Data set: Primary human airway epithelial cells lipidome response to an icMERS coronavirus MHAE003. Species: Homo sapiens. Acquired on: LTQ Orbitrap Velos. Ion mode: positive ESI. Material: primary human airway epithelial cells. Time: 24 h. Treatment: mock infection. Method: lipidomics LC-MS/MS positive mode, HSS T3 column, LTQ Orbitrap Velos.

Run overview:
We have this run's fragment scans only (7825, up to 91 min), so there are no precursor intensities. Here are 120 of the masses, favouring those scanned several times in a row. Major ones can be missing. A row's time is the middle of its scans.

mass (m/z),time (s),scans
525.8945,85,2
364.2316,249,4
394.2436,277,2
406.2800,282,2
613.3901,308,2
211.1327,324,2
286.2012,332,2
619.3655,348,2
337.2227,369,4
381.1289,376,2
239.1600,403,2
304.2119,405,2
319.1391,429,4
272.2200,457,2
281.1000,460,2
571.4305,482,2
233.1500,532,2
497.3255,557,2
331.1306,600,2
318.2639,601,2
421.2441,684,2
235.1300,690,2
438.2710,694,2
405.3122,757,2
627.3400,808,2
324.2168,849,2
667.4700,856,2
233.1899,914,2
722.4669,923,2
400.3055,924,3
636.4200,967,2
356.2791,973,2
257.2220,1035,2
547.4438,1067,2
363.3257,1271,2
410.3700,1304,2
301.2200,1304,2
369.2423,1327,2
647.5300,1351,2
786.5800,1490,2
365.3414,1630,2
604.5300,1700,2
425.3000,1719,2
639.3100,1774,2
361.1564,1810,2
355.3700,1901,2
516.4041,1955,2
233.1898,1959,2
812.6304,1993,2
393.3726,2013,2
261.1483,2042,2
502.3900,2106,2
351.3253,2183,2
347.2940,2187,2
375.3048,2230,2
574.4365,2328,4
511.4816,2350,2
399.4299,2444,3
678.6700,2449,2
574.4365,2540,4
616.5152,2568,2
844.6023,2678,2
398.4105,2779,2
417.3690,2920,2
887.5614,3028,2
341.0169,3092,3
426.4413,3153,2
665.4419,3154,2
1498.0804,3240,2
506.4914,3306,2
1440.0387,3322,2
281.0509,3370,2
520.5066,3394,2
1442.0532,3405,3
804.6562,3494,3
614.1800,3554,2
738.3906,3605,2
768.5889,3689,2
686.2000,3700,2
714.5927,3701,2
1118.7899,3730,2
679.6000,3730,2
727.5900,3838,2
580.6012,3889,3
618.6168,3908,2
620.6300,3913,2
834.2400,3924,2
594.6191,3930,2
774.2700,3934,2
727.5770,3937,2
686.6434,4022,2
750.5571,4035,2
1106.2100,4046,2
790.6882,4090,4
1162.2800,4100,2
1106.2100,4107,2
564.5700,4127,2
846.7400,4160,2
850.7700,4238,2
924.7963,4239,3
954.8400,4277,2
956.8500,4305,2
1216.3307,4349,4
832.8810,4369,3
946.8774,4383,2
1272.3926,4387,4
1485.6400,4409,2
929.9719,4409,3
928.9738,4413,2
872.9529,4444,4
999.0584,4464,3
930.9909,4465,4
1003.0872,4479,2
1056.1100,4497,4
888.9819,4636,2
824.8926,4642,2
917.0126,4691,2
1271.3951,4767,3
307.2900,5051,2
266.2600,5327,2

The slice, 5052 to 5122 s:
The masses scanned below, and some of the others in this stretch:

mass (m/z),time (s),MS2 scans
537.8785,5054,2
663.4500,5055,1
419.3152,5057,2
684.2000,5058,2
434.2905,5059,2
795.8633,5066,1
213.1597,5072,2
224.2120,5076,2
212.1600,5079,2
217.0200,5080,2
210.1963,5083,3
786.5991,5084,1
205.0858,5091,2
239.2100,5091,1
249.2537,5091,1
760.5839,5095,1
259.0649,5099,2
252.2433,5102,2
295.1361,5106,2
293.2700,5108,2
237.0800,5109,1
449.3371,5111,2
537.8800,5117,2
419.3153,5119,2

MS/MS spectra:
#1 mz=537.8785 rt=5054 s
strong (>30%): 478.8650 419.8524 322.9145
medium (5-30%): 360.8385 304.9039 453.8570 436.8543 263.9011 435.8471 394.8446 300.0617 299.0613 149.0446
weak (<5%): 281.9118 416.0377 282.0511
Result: Likely inorganic or metal-containing ion.

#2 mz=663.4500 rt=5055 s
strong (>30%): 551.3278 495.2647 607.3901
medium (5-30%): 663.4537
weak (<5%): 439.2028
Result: Losses from the precursor: C4H8 to 607.3901. Assigned product ions: 607.3901 C38H56O4P+, 551.3278 C34H48O4P+, 495.2647 C30H40O4P+. [M+H]+ of C42H63O4P, probably Tris(2,4-di-tert-butylphenyl)phosphate, CC(C)(C)c1ccc(OP(=O)(Oc2ccc(C(C)(C)C)cc2C(C)(C)C)Oc2ccc(C(C)(C)C)cc2C(C)(C)C)c(C(C)(C)C)c1. Likely class: Organic phosphoric acids and derivatives.
Ranked candidates for C42H63O4P [M+H]+: 80% Tris(2,4-di-tert-butylphenyl)phosphate, CC(C)(C)c1ccc(OP(=O)(Oc2ccc(C(C)(C)C)cc2C(C)(C)C)Oc2ccc(C(C)(C)C)cc2C(C)(C)C)c(C(C)(C)C)c1; 4% tris(3,5-ditert-butylphenyl) phosphate, CC(C)(C)c1cc(OP(=O)(Oc2cc(C(C)(C)C)cc(C(C)(C)C)c2)Oc2cc(C(C)(C)C)cc(C(C)(C)C)c2)cc(C(C)(C)C)c1; 16% none of these

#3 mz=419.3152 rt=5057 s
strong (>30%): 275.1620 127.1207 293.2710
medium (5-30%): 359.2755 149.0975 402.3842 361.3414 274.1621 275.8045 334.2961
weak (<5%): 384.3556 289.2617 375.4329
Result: Ion formula probably C26H43O4+.

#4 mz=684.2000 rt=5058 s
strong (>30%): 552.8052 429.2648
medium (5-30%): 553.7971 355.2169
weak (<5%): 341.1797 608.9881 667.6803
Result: Likely siloxane background ion. A better scan would help confirm this.

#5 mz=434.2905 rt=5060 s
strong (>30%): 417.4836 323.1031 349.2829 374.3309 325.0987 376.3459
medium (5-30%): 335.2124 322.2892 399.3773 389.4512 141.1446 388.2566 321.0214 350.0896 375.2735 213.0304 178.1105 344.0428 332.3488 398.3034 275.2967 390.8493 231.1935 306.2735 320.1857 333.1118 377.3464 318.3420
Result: Ion formula probably C25H40NO5+. A better scan would help confirm this. Much of the strong signal is not assigned to this ion.

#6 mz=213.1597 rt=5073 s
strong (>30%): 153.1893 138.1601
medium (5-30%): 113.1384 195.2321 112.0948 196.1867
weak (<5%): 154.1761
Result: The ion is C11H21N2O2+. A better scan would help confirm this. Much of the strong signal is not assigned to this ion.

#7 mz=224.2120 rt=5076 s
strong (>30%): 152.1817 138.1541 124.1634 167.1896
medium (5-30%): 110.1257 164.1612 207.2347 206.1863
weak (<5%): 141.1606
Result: The ion is C13H26N3+. A better scan would help confirm this. Much of the strong signal is not assigned to this ion.

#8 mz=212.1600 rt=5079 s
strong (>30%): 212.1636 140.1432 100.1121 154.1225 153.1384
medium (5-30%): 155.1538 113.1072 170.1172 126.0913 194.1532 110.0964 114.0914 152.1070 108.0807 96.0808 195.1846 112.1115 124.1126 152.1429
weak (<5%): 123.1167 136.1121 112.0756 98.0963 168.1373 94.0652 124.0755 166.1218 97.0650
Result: No formula scored well. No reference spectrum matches.

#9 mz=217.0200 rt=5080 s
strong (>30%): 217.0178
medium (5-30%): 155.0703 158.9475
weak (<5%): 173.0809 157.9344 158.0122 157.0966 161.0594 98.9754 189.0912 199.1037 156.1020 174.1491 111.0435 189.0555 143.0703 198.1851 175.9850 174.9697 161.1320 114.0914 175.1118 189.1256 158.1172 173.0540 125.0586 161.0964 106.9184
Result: No formula scored well. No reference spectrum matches.

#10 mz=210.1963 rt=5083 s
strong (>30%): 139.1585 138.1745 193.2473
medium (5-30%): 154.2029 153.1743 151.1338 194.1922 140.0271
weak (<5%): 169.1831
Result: The ion is C12H24N3+. A better scan would help confirm this. Much of the strong signal is not assigned to this ion.

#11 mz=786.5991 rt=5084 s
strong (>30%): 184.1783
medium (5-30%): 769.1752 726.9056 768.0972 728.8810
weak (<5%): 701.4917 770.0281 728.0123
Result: Ion formula probably C44H85NO8P+. Much of the strong signal is not assigned to this ion.

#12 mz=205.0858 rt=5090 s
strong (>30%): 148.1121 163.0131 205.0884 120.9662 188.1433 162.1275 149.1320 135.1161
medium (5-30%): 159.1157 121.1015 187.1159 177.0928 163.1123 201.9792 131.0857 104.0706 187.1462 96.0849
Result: Losses from the precursor: C2H2O3 to 131.0857. Ion formula probably C12H13O3+. The call may need more than this one scan.

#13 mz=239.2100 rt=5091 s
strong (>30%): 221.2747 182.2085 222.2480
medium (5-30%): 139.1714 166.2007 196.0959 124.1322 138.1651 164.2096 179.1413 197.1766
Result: Ion formula probably C14H27N2O+. A better scan would help confirm this. Much of the strong signal is not assigned to this ion.

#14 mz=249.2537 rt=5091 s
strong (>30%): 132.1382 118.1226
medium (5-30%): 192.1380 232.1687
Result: Fragments with one fitting formula: 132.1382 C7H18NO+, 118.1226 C6H16NO+. No formula scored well. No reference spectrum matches.

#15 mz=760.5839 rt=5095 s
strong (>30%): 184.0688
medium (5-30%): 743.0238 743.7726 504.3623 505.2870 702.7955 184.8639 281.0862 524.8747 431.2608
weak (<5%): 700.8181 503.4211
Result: The ion is C42H83NO8P+. Much of the strong signal is not assigned to this ion.

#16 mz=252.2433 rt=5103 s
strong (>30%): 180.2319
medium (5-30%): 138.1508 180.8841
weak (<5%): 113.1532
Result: The ion is C15H30N3+. A better scan would help confirm this. Much of the strong signal is not assigned to this ion.

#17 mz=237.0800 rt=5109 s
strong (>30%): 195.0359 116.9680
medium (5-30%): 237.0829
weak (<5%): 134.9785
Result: Likely inorganic or metal-containing ion.

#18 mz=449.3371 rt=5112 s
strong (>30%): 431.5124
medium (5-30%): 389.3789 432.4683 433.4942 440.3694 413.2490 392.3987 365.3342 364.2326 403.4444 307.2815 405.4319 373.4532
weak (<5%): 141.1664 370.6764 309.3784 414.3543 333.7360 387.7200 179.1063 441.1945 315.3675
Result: Ion formula probably C26H45N2O4+. A better scan would help confirm this. Much of the strong signal is not assigned to this ion.

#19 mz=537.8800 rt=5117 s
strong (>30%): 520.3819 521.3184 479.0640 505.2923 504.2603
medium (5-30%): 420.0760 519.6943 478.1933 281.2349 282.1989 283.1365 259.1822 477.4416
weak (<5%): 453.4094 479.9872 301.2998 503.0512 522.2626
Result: Likely inorganic or metal-containing ion. A better scan would help confirm this.

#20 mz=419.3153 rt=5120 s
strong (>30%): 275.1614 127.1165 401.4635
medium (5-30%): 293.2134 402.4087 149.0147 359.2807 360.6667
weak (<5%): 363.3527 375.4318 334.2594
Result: Ion formula probably C26H43O4+. A better scan would help confirm this.

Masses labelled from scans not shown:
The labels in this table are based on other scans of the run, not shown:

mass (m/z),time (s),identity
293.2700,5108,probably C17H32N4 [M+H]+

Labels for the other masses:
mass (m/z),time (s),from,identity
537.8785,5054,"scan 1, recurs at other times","probably an inorganic or metal-containing ion (perhaps background, or a peak's tail)"
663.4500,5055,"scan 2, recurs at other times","likely Tris(2,4-di-tert-butylphenyl)phosphate, C42H63O4P [M+H]+, usually a lab contaminant (perhaps background, or a peak's tail)"
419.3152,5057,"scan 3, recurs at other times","tentatively C26H43O4+ (perhaps background, or a peak's tail)"
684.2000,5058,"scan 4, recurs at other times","probably a siloxane background ion (perhaps background, or a peak's tail)"
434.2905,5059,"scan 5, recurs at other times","tentatively C25H40NO5+ (the spectrum may be mixed) (perhaps background, or a peak's tail)"
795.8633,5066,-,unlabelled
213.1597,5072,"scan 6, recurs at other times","probably C11H21N2O2+ (the spectrum may be mixed) (perhaps background, or a peak's tail)"
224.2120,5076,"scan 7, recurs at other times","probably C13H26N3+ (the spectrum may be mixed) (perhaps background, or a peak's tail)"
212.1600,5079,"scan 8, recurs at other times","unlabelled (perhaps background, or a peak's tail)"
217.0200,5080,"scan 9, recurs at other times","unlabelled (perhaps background, or a peak's tail)"
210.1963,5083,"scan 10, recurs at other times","probably C12H24N3+ (the spectrum may be mixed) (perhaps background, or a peak's tail)"
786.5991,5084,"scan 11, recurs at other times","tentatively C44H85NO8P+ (the spectrum may be mixed) (perhaps background, or a peak's tail)"
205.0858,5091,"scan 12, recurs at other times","tentatively C12H13O3+ (perhaps background, or a peak's tail)"
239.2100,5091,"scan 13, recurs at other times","tentatively C14H27N2O+ (the spectrum may be mixed) (perhaps background, or a peak's tail)"
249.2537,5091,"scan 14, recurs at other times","unlabelled (perhaps background, or a peak's tail)"
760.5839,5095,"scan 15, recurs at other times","probably C42H83NO8P+ (the spectrum may be mixed) (perhaps background, or a peak's tail)"
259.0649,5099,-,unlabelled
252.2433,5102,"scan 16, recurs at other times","probably C15H30N3+ (the spectrum may be mixed) (perhaps background, or a peak's tail)"
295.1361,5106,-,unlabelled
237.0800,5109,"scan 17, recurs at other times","probably an inorganic or metal-containing ion (perhaps background, or a peak's tail)"
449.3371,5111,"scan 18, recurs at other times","tentatively C26H45N2O4+ (the spectrum may be mixed) (perhaps background, or a peak's tail)"
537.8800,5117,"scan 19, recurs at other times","probably an inorganic or metal-containing ion (perhaps background, or a peak's tail)"
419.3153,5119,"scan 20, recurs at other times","tentatively C26H43O4+ (perhaps background, or a peak's tail)"